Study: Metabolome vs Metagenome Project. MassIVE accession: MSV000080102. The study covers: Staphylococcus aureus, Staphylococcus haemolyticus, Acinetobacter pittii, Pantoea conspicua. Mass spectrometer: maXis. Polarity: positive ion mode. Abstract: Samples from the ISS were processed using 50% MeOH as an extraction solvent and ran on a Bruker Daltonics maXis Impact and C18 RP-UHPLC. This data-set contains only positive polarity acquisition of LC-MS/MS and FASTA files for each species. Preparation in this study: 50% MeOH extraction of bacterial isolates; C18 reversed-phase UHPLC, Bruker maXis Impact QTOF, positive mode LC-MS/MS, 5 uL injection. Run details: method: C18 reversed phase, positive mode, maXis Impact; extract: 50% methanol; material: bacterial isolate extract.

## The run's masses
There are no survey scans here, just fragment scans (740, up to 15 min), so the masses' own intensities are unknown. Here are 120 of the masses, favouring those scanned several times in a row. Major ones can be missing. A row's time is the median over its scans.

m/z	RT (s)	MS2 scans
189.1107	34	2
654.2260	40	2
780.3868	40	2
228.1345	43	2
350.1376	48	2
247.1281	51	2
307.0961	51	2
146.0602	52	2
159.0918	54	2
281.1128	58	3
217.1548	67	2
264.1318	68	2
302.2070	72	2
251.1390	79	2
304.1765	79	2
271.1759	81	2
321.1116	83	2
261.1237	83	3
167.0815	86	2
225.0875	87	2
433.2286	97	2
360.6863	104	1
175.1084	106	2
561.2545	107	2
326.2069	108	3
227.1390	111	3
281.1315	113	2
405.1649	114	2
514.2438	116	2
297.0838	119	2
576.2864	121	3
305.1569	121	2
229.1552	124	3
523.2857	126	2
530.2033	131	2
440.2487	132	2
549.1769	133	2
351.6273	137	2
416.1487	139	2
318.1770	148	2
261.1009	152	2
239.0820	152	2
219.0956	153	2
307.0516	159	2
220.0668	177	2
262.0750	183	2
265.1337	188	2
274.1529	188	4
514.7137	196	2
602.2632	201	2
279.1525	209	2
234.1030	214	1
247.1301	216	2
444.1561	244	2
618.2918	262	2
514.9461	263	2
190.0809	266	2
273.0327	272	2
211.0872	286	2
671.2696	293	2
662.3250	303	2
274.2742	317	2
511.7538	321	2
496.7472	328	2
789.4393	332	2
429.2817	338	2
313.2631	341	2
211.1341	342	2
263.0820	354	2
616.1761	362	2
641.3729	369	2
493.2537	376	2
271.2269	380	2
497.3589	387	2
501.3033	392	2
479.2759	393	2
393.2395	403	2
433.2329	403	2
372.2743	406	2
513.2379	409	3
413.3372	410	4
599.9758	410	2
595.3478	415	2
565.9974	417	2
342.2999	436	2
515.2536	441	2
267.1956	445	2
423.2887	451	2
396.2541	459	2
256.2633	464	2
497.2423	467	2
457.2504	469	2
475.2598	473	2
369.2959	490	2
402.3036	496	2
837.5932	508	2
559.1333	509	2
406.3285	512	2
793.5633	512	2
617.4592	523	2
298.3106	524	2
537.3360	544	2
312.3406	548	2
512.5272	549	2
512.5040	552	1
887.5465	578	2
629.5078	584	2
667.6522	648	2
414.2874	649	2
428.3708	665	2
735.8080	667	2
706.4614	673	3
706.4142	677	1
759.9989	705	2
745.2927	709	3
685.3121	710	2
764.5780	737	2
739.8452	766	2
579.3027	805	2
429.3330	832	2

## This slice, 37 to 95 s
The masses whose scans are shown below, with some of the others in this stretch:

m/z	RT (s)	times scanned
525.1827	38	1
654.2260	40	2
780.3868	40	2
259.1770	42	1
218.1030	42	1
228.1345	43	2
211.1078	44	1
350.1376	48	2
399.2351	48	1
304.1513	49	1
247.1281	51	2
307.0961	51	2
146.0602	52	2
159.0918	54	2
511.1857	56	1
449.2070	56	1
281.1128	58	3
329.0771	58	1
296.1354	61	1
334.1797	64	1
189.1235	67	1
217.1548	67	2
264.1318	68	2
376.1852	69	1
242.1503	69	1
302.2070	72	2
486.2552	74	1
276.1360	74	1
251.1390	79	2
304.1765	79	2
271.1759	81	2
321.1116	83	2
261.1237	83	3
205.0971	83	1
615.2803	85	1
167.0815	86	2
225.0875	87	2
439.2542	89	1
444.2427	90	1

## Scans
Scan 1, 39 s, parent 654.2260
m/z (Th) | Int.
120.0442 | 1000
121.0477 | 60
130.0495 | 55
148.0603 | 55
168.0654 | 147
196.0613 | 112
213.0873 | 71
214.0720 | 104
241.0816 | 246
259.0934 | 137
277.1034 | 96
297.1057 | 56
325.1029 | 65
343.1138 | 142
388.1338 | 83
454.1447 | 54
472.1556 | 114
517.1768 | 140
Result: Likely formula C27H35N5O14 ([M+H]+, ion C27H36N5O14+). Estimated probability 0.92. Class: Carboxylic acids and derivatives.
Ranked candidates for C27H35N5O14 [M+H]+:
- Nc1ccc(C(=O)NC(CCC(=O)NC(CCC(=O)NC(CCC(=O)NC(CCC(=O)O)C(=O)O)C(=O)O)C(=O)O)C(=O)O)cc1 (in silico) 0.22
- not listed 0.78
Assigned peaks:
- 120.0442 C7H6NO+
- 130.0495 C5H8NO3+
- 148.0603 C5H10NO4+
- 168.0654 C8H10NO3+
- 213.0873 C9H13N2O4+
- 241.0816 C10H13N2O5+
- 259.0934 C10H15N2O6+
- 277.1034 C10H17N2O7+
- 325.1029 C14H17N2O7+
- 343.1138 C14H19N2O8+
- 388.1338 C15H22N3O9+
- 454.1447 C19H24N3O10+
- 472.1556 C19H26N3O11+
- 517.1768 C20H29N4O12+

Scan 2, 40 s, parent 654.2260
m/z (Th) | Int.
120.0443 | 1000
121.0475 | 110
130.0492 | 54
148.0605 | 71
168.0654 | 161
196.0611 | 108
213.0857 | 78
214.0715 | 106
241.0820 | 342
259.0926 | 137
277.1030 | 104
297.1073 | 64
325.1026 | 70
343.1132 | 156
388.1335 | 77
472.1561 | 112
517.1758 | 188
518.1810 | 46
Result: Likely formula C27H35N5O14 ([M+H]+, ion C27H36N5O14+). Estimated probability 0.92. Class: Carboxylic acids and derivatives.
Ranked candidates for C27H35N5O14 [M+H]+:
- Nc1ccc(C(=O)NC(CCC(=O)NC(CCC(=O)NC(CCC(=O)NC(CCC(=O)O)C(=O)O)C(=O)O)C(=O)O)C(=O)O)cc1 (in silico) 0.22
- not listed 0.78
Assigned peaks:
- 120.0443 C7H6NO+
- 130.0492 C5H8NO3+
- 148.0605 C5H10NO4+
- 168.0654 C8H10NO3+
- 213.0857 C9H13N2O4+
- 241.0820 C10H13N2O5+
- 259.0926 C10H15N2O6+
- 277.1030 C10H17N2O7+
- 297.1073 C13H17N2O6+
- 388.1335 C15H22N3O9+
- 472.1561 C19H26N3O11+
- 517.1758 C20H29N4O12+

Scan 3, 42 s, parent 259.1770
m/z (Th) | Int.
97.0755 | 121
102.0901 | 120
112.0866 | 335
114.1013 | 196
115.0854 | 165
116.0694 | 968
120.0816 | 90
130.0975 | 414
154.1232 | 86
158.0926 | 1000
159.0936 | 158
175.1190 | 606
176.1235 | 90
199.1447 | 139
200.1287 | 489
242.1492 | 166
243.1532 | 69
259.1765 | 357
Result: Likely formula C11H22N4O3 ([M+H]+, ion C11H23N4O3+). Estimated probability 0.97. Class: Carboxylic acids and derivatives.
Ranked candidates for C11H22N4O3 [M+H]+:
- Arg-C5:0, CCCCC(=O)NC(CCCNC(=N)N)C(=O)O (in silico) 0.12
- CC(C)CC(=O)NC(CCCNC(=N)N)C(=O)O (in silico) 0.06
- not listed 0.82
Assigned peaks:
- 97.0755 C5H9N2+
- 112.0866 C5H10N3+
- 120.0816 C8H10N+
- 130.0975 C5H12N3O+
- 154.1232 C9H16NO+
- 158.0926 C6H12N3O2+
- 175.1190 C6H15N4O2+
- 199.1447 C10H19N2O2+
- 200.1287 C10H18NO3+
- 242.1492 C11H20N3O3+
- 259.1765 precursor

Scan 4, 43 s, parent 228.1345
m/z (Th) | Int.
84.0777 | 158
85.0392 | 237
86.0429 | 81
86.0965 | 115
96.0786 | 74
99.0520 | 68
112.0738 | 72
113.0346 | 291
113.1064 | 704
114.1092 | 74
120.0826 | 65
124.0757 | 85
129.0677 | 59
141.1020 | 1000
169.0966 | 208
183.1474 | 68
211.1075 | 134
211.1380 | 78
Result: Likely formula C10H17N3O3 ([M+H]+, ion C10H18N3O3+). Estimated probability 0.92. Class: Carboxylic acids and derivatives.
Ranked candidates for C10H17N3O3 [M+H]+:
- Cordycedipeptide A, CCC(C)C1NC(=O)C(CC(N)=O)NC1=O 0.38
- CC(C)CC1NC(=O)C(CC(N)=O)NC1=O 0.18
- not listed 0.44
Assigned peaks:
- 85.0392 C3H5N2O+
- 86.0965 C5H12N+
- 113.0346 C4H5N2O2+
- 113.1064 C6H13N2+
- 124.0757 C7H10NO+
- 141.1020 C7H13N2O+
- 169.0966 C8H13N2O2+
- 211.1075 C10H15N2O3+

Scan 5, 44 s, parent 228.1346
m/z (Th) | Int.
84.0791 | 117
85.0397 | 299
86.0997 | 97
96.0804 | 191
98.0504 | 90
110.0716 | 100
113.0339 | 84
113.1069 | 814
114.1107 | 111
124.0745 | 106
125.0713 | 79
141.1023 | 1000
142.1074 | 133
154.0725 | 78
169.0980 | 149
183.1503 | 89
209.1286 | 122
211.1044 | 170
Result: Likely formula C10H17N3O3 ([M+H]+, ion C10H18N3O3+). Estimated probability 0.91. Class: Carboxylic acids and derivatives.
Ranked candidates for C10H17N3O3 [M+H]+:
- Cordycedipeptide A, CCC(C)C1NC(=O)C(CC(N)=O)NC1=O 0.38
- CC(C)CC1NC(=O)C(CC(N)=O)NC1=O 0.18
- not listed 0.44
Assigned peaks:
- 85.0397 C3H5N2O+
- 96.0804 C6H10N+
- 110.0716 C5H8N3+
- 113.0339 C4H5N2O2+
- 113.1069 C6H13N2+
- 124.0745 C7H10NO+
- 125.0713 C6H9N2O+
- 141.1023 C7H13N2O+
- 169.0980 C8H13N2O2+

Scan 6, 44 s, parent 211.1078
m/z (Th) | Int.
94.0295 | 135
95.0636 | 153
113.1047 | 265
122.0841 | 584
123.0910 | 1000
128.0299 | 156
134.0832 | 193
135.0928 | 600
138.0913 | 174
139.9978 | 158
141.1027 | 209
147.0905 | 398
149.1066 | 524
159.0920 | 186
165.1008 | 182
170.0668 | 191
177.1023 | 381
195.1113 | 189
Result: Appears at about the same time as scan 4, and together they fit one molecule, C10H17N3O3, as [M+H]+ there and [M+H-NH3]+ here. So this ion is probably C10H15N2O3+.

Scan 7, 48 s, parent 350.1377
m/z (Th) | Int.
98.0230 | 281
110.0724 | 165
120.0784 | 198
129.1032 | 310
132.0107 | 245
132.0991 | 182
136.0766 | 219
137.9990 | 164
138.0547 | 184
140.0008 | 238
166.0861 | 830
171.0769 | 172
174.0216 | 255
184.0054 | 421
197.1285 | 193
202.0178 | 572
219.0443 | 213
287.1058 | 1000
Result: Small ions: 98.0230 C4H4NO2+. Tentative formulas, best first: C13H24N3O6S+, score 0.09. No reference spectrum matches.

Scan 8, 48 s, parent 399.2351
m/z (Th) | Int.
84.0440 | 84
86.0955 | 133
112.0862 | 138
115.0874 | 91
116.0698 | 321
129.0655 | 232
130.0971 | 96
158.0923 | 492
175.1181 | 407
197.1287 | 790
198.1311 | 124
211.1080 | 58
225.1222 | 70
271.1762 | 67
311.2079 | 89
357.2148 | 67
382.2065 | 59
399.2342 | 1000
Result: Likely formula C17H30N6O5 ([M+H]+, ion C17H31N6O5+). Estimated probability 0.95. Class: Polypeptides.
Ranked candidates for C17H30N6O5 [M+H]+:
- CC(C)CC(NC(=O)C1CCC(=O)N1)C(=O)NC(CCCN=C(N)N)C(=O)O 0.45
- Pyroglutamylisoleucylarginine, CCC(C)C(NC(=O)C1CCC(=O)N1)C(=O)NC(CCCN=C(N)N)C(=O)O 0.12
- not listed 0.43
Assigned peaks:
- 84.0440 C4H6NO+
- 86.0955 C5H12N+
- 112.0862 C5H10N3+
- 115.0874 C5H11N2O+
- 116.0698 C5H10NO2+
- 129.0655 C5H9N2O2+
- 130.0971 C5H12N3O+
- 158.0923 C6H12N3O2+
- 175.1181 C6H15N4O2+
- 197.1287 C10H17N2O2+
- 211.1080 C10H15N2O3+
- 225.1222 C11H17N2O3+
- 271.1762 C12H23N4O3+
- 311.2079 C15H27N4O3+
- 357.2148 C16H29N4O5+
- 382.2065 C17H28N5O5+
- 399.2342 precursor

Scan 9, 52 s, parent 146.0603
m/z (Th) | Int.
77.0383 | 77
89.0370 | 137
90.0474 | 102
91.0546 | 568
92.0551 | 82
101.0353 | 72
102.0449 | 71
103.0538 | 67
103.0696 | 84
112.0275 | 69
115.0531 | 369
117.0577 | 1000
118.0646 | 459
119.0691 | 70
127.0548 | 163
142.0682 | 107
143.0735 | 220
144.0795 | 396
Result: Composition C9H8NO+; not identified further. Estimated probability 1.00. Class: Indoles and derivatives.
Assigned peaks:
- 77.0383 C6H5+
- 91.0546 C7H7+
- 103.0538 C8H7+
- 117.0577 C8H7N+•
- 118.0646 C8H8N+

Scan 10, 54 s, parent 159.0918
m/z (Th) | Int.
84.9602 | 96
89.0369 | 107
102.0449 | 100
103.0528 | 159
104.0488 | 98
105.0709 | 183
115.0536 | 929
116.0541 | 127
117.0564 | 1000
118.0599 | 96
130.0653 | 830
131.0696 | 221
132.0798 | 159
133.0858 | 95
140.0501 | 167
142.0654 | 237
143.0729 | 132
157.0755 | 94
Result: Likely formula C10H10N2 ([M+H]+, ion C10H11N2+). Estimated probability 0.91. Class: Indoles and derivatives.
Ranked candidates for C10H10N2 [M+H]+:
- 1,2,3,4-tetrahydropyrrolo[2,3-b]indole, c1ccc2c3c([nH]c2c1)NCC3 0.39
- 3-(aziridin-2-yl)-1H-indole, c1ccc2c(C3CN3)c[nH]c2c1 0.10
- 2-(1H-indol-3-yl)ethanimine, N=CCc1c[nH]c2ccccc12 0.06
- not listed 0.45
Assigned peaks:
- 104.0488 C7H6N+
- 115.0536 C9H7+
- 117.0564 C8H7N+•
- 130.0653 C9H8N+
- 132.0798 C9H10N+
- 142.0654 C10H8N+
- 143.0729 C10H9N+•

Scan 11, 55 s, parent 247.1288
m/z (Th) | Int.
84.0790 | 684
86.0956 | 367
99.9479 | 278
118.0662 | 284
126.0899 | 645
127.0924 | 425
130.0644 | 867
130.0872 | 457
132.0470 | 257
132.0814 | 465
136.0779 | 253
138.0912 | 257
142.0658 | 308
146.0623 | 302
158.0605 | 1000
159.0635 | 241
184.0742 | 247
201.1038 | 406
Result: Composition C10H19N2O5+; not identified further. A better scan would help confirm this.

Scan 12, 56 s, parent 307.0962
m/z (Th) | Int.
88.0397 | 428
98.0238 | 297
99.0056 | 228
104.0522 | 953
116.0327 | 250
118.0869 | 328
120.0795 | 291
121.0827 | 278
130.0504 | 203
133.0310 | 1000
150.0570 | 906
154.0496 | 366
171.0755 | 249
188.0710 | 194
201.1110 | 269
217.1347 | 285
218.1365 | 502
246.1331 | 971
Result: Ion formula probably C11H19N2O6S+. A better scan would help confirm this.

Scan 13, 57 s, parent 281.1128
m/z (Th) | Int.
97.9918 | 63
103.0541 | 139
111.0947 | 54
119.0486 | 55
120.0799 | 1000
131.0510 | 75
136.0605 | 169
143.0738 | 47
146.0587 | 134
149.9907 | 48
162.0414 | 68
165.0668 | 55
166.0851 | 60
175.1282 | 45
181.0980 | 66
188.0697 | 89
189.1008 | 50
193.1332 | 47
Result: Likely formula C13H16N2O5 ([M+H]+, ion C13H17N2O5+). Estimated probability 0.89. Class: Carboxylic acids and derivatives.
Ranked candidates for C13H16N2O5 [M+H]+:
- H-phe-asp-oh, NC(Cc1ccccc1)C(=O)NC(CC(=O)O)C(=O)O 0.11
- Asp-Phe, NC(CC(=O)O)C(=O)NC(Cc1ccccc1)C(=O)O 0.10
- beta-aspartyl-phenylalanine, NC(CC(=O)NC(Cc1ccccc1)C(=O)O)C(=O)O 0.05
- O=C(O)NCCC(=O)NC(Cc1ccccc1)C(=O)O (in silico) 0.04
- not listed 0.70
Assigned peaks:
- 103.0541 C8H7+
- 119.0486 C8H7O+
- 120.0799 C8H10N+
- 136.0605 C4H10NO4+
- 166.0851 C9H12NO2+
- 181.0980 C9H13N2O2+
- 188.0697 C11H10NO2+
- 193.1332 C11H17N2O+

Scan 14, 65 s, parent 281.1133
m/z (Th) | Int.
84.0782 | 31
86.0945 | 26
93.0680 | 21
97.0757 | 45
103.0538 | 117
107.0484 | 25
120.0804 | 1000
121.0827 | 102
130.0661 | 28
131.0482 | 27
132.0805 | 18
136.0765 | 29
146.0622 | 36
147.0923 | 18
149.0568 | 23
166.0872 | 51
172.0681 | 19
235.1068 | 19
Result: [M+H]+ of C13H16N2O5; best candidate, uncertain: beta-aspartyl-phenylalanine, NC(CC(=O)NC(Cc1ccccc1)C(=O)O)C(=O)O. Estimated probability 0.51.
Ranked candidates for C13H16N2O5 [M+H]+:
- beta-aspartyl-phenylalanine, NC(CC(=O)NC(Cc1ccccc1)C(=O)O)C(=O)O 0.51
- Asp-Phe, NC(CC(=O)O)C(=O)NC(Cc1ccccc1)C(=O)O 0.06
- not listed 0.43
Assigned peaks:
- 97.0757 C5H9N2+
- 103.0538 C8H7+
- 120.0804 C8H10N+

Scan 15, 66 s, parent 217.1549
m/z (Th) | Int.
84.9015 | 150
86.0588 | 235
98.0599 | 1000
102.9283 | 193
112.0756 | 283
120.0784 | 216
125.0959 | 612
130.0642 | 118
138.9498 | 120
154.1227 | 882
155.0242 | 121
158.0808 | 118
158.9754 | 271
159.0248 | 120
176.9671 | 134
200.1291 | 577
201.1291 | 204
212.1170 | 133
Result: Ion formula probably C10H21N2O3+.

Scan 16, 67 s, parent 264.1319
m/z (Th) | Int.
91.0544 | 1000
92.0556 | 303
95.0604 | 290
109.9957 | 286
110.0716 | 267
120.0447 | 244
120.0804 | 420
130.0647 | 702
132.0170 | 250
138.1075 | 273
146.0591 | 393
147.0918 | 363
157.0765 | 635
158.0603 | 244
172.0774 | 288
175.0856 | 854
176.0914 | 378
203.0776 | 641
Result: Small ions: 120.0804 C8H10N+, 95.0604 C5H7N2+, 91.0544 C7H7+. Possible markers: 120.0804 (phenylalanine immonium), 91.0544 (benzyl or tropylium). Formula: undetermined. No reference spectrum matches.

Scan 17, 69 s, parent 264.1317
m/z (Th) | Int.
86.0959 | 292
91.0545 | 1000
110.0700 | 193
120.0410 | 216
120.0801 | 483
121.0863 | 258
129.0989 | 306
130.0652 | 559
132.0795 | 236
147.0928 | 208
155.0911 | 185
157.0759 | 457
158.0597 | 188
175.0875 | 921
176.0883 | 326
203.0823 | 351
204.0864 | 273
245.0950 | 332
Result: Ion formula probably C11H19N3NaO3+. Estimated probability 0.57.
Assigned peaks:
- 86.0959 C5H12N+
- 91.0545 C7H7+
- 120.0801 C8H10N+
- 121.0863 C5H13O3+
- 130.0652 C9H8N+
- 157.0759 C10H9N2+
- 158.0597 C10H8NO+
- 204.0864 C9H13N2NaO2+•

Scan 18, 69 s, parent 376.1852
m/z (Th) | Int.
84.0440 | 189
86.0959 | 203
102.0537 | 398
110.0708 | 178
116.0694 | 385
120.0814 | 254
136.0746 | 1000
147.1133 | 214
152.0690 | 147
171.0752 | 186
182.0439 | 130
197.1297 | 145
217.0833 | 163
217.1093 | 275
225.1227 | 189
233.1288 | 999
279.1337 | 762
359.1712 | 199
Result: Likely formula C19H25N3O5 ([M+H]+, ion C19H26N3O5+). A better scan would help confirm this. Estimated probability 0.72.
Ranked candidates for C19H25N3O5 [M+H]+:
- Pro-Tyr-Pro, O=C(NC(Cc1ccc(O)cc1)C(=O)N1CCCC1C(=O)O)C1CCCN1 0.22
- Tyr-Pro-Pro, NC(Cc1ccc(O)cc1)C(=O)N1CCCC1C(=O)N1CCCC1C(=O)O 0.07
- O=C(NC(Cc1cccc(O)c1)C(=O)N1CCCC1C(=O)O)C1CCCN1 (in silico) 0.03
- not listed 0.68
Assigned peaks:
- 84.0440 C4H6NO+
- 86.0959 C5H12N+
- 110.0708 C5H8N3+
- 120.0814 C8H10N+
- 136.0746 C8H10NO+
- 147.1133 C6H15N2O2+
- 171.0752 C7H11N2O3+
- 182.0439 C8H8NO4+
- 217.0833 C11H11N3O2+•
- 217.1093 C13H15NO2+•
- 225.1227 C11H17N2O3+
- 233.1288 C13H17N2O2+
- 279.1337 C14H19N2O4+

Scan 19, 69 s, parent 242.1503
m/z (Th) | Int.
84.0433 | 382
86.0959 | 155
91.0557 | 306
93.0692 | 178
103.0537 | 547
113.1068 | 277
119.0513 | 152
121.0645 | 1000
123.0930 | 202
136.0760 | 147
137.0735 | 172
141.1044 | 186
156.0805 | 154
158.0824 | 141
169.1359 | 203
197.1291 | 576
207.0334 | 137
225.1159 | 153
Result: Mass differences fit CH3NO to 197.1291, C5H7NO3 to 113.1068. Small ions: 136.0760 C8H10NO+, 113.1068 C6H13N2+, 103.0537 C8H7+, 93.0692 C7H9+, 86.0959 C5H12N+. Possible markers: 86.0959 (leucine or isoleucine immonium). Tentative formulas, best first: C11H20N3O3+, score 0.17. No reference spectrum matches.

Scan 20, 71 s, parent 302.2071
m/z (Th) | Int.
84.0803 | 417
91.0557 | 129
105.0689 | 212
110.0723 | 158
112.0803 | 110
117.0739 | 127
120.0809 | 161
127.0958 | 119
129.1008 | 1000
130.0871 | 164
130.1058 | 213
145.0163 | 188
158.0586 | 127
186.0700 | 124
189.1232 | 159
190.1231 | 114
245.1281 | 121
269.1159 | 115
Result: Ion formula probably C14H28N3O4+. A better scan would help confirm this.

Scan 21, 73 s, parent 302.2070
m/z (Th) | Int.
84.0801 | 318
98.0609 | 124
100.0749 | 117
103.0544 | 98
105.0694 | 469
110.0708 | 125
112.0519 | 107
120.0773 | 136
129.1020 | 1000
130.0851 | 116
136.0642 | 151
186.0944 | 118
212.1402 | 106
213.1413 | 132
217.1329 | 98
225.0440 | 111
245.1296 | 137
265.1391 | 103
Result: Ion formula probably C14H28N3O4+. A better scan would help confirm this. Estimated probability 0.74.
Ranked candidates for C14H27N3O4 [M+H]+:
- CC(=O)NC(CC(C)C)C(=O)NC(CCCCN)C(=O)O 0.13
- not listed 0.87
Assigned peaks:
- 84.0801 C5H10N+
- 98.0609 C5H8NO+
- 100.0749 C5H10NO+
- 103.0544 C8H7+
- 105.0694 C8H9+
- 110.0708 C5H8N3+
- 120.0773 C3H10N3O2+
- 129.1020 C6H13N2O+
- 130.0851 C6H12NO2+
- 217.1329 C13H17N2O+

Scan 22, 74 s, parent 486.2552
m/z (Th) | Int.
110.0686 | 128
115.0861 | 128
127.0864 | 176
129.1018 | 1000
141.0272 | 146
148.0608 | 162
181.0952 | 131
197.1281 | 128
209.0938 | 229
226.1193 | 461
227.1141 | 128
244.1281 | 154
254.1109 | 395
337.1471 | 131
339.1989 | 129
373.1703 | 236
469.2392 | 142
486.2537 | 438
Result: Small ions: 115.0861 C5H11N2O+. Formula: undetermined. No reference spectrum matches.

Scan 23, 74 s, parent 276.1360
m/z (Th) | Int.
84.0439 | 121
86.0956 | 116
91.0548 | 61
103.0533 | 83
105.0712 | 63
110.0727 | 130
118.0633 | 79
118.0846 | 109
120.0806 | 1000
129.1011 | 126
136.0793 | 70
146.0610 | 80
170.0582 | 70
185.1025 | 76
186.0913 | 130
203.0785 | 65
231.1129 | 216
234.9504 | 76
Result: Ion formula probably C14H18N3O3+. A better scan would help confirm this. Estimated probability 0.57.
Ranked candidates for C14H17N3O3 [M+H]+:
- Cyclo(S-Phe-S-Gln), NC(=O)CCC1NC(=O)C(Cc2ccccc2)NC1=O 0.35
- not listed 0.65
Assigned peaks:
- 84.0439 C4H6NO+
- 86.0956 C5H12N+
- 91.0548 C7H7+
- 103.0533 C8H7+
- 120.0806 C8H10N+
- 186.0913 C12H12NO+
- 231.1129 C13H15N2O2+

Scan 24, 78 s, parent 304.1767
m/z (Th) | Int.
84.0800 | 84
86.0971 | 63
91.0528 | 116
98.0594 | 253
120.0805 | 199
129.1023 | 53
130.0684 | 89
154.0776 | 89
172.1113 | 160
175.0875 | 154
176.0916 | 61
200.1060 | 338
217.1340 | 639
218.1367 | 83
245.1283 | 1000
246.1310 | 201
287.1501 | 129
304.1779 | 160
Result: Likely N=C(N)NCCCC1NC(=O)C(Cc2ccccc2)NC1=O or a close isomer (C15H21N5O2, [M+H]+). Estimated probability 0.73. Class: Carboxylic acids and derivatives.
Assigned peaks:
- 84.0800 C5H10N+
- 86.0971 C5H12N+
- 98.0594 C5H8NO+
- 120.0805 C8H10N+
- 129.1023 C6H13N2O+
- 172.1113 C12H14N+
- 200.1060 C13H14NO+
- 217.1340 C13H17N2O+
- 245.1283 C14H17N2O2+
- 287.1501 C15H19N4O2+
- 304.1779 precursor

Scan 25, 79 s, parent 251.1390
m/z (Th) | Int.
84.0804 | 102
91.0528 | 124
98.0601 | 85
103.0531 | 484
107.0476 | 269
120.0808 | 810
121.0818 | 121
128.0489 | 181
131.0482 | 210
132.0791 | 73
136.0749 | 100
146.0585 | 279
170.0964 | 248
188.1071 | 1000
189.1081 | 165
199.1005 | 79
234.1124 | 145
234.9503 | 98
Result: Likely formula C13H18N2O3 ([M+H]+, ion C13H19N2O3+). Estimated probability 0.89.
Ranked candidates:
- 2-(4-aminobutanoylamino)-3-phenylpropanoic acid, NCCCC(=O)NC(Cc1ccccc1)C(=O)O as [M+H]+ (in silico) 0.22
- 2-(but-3-enoylamino)-3-phenylpropanoic acid, C=CCC(=O)NC(Cc1ccccc1)C(=O)O as [M+NH4]+ 0.05
- not listed 0.73
Assigned peaks:
- 84.0804 C5H10N+
- 98.0601 C5H8NO+
- 103.0531 C8H7+
- 120.0808 C8H10N+
- 128.0489 C9H6N+
- 131.0482 C9H7O+
- 136.0749 C8H10NO+
- 170.0964 C12H12N+
- 188.1071 C12H14NO+
- 234.1124 C13H16NO3+

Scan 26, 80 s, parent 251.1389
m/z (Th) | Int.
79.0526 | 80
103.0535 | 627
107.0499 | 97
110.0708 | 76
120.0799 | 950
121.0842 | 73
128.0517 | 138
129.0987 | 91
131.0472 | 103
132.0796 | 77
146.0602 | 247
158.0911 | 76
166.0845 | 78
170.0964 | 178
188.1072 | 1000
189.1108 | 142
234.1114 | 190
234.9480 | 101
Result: Likely formula C13H18N2O3 ([M+H]+, ion C13H19N2O3+). Estimated probability 0.90.
Ranked candidates:
- 2-(4-aminobutanoylamino)-3-phenylpropanoic acid, NCCCC(=O)NC(Cc1ccccc1)C(=O)O as [M+H]+ (in silico) 0.22
- 2-(but-3-enoylamino)-3-phenylpropanoic acid, C=CCC(=O)NC(Cc1ccccc1)C(=O)O as [M+NH4]+ 0.05
- not listed 0.73
Assigned peaks:
- 103.0535 C8H7+
- 107.0499 C7H7O+
- 120.0799 C8H10N+
- 146.0602 C9H8NO+
- 170.0964 C12H12N+
- 188.1072 C12H14NO+
- 234.1114 C13H16NO3+

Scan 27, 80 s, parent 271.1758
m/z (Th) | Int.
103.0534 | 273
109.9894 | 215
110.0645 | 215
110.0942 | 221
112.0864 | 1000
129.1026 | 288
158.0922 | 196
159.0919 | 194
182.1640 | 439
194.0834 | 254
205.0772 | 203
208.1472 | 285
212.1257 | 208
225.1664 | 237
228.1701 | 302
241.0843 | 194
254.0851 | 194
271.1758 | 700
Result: Mass differences fit HNCO to 228.1701. Tentative formulas, best first: C12H23N4O3+, score 0.89. If right, neutral C12H22N4O3, [M+H]+. Assuming C12H23N4O3+: assigned product ions: 228.1701 C11H22N3O2+, 182.1640 C10H20N3+, 159.0919 C10H11N2+, 158.0922 C6H12N3O2+, 129.1026 C6H13N2O+, 112.0864 C5H10N3+, 103.0534 C8H7+. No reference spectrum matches.

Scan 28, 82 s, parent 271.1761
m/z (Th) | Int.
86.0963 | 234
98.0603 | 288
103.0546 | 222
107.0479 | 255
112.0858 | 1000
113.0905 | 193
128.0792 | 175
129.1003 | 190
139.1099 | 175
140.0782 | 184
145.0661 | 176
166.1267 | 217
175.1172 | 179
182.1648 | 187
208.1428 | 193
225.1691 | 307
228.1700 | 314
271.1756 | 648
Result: Mass differences fit HNCO to 228.1700. Small ions: 98.0603 C5H8NO+, 86.0963 C5H12N+. Possible markers: 86.0963 (leucine or isoleucine immonium). Formula: undetermined. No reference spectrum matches.

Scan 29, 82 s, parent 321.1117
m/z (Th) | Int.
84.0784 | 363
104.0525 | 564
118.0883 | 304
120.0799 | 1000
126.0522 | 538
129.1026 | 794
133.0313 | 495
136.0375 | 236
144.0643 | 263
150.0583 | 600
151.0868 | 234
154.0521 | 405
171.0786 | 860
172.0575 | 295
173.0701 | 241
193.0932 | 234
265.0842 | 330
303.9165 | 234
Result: Likely formula C12H20N2O6S ([M+H]+, ion C12H21N2O6S+). A better scan would help confirm this. Estimated probability 0.75.
Assigned peaks:
- 104.0525 C4H10NS+
- 120.0799 C8H10N+
- 129.1026 C6H13N2O+
- 133.0313 C5H9O2S+
- 144.0643 C6H10NO3+
- 150.0583 C5H12NO2S+
- 151.0868 C8H11N2O+
- 173.0701 C10H9N2O+
- 265.0842 C9H17N2O5S+

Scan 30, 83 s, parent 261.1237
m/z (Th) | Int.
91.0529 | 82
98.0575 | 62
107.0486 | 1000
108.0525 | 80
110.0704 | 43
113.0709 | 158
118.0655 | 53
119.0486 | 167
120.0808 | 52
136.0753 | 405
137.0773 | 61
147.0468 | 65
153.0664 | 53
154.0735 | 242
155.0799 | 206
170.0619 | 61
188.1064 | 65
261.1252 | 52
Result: Level 3: C14H16N2O3 | [M+H]+ | cyclo(tyrosyl-prolyl) or isomer | O=C1C(Cc2ccc(O)cc2)N=C(O)C2CCCN12. Compound class: Organic acids and derivatives > Carboxylic acids and derivatives.
Assigned peaks:
- 107.0486 C7H7O+
- 113.0709 C5H9N2O+
- 118.0655 C8H8N+
- 119.0486 C8H7O+
- 136.0753 C8H10NO+
- 153.0664 C7H9N2O2+
- 154.0735 C7H10N2O2+•
- 188.1064 C12H14NO+
- 261.1252 precursor

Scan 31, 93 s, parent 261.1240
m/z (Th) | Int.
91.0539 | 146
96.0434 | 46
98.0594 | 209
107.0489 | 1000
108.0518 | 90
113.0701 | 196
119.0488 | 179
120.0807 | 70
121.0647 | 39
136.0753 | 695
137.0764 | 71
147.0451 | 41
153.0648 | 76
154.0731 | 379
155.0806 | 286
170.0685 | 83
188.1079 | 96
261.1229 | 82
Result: Neutral formula C14H16N2O3 ([M+H]+); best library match cyclo(tyrosyl-prolyl), SMILES C12CCCN1C(=O)C(Cc1ccc(O)cc1)N=C2O. Stereochemistry is not determined. Belongs to Organic acids and derivatives > Carboxylic acids and derivatives.
Assigned peaks:
- 91.0539 C7H7+ benzyl/tropylium
- 96.0434 C5H6NO+
- 98.0594 C5H8NO+
- 107.0489 C7H7O+ hydroxybenzyl
- 113.0701 C5H9N2O+
- 119.0488 C8H7O+
- 121.0647 C8H9O+
- 136.0753 C8H10NO+ tyrosine immonium
- 153.0648 C7H9N2O2+
- 154.0731 C7H10N2O2+•
- 155.0806 C7H11N2O2+
- 188.1079 C12H14NO+
- 261.1229 precursor

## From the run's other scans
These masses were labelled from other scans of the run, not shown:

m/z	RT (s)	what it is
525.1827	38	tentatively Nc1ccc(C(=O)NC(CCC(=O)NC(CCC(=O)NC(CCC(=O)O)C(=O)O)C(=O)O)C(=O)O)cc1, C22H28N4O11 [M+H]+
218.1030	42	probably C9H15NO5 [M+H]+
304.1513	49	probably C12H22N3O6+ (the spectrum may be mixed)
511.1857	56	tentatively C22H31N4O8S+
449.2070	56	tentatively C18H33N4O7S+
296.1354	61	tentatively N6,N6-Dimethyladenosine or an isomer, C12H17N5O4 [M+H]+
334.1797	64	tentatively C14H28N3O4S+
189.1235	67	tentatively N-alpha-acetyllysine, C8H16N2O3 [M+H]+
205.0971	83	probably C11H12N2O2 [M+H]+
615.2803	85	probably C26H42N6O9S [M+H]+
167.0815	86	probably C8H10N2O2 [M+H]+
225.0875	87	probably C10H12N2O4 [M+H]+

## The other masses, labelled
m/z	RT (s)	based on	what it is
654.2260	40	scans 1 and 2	probably C27H35N5O14 [M+H]+
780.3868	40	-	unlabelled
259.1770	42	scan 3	probably C11H22N4O3 [M+H]+
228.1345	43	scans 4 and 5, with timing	probably [M+NH4]+ of the molecule that gives 211.1078 (C10H14N2O3)
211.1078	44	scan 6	probably C10H14N2O3 [M+H]+
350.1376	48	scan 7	unlabelled
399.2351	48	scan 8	probably C17H30N6O5 [M+H]+
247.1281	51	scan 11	probably C10H19N2O5+
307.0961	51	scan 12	tentatively C11H19N2O6S+
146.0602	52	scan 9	C9H8NO+
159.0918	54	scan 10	probably C10H10N2 [M+H]+
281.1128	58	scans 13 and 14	tentatively beta-aspartyl-phenylalanine, C13H16N2O5 [M+H]+
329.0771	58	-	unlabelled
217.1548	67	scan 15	tentatively C10H21N2O3+
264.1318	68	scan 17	tentatively C11H19N3NaO3+
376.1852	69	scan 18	probably C19H25N3O5 [M+H]+
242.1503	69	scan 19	unlabelled
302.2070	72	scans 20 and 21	tentatively C14H28N3O4+
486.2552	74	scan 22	unlabelled
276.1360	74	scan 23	tentatively C14H18N3O3+
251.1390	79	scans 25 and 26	probably C13H18N2O3 [M+H]+
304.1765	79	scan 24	likely N=C(N)NCCCC1NC(=O)C(Cc2ccccc2)NC1=O or an isomer, C15H21N5O2 [M+H]+
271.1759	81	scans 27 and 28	unlabelled
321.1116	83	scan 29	probably C12H20N2O6S [M+H]+
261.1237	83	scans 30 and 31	putatively cyclo(tyrosyl-prolyl), C14H16N2O3 [M+H]+
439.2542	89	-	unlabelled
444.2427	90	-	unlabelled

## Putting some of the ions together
- At 44 s, 2 masses probably come from one molecule, C10H14N2O3: 211.1078 [M+H]+ and 228.1345 [M+NH4]+.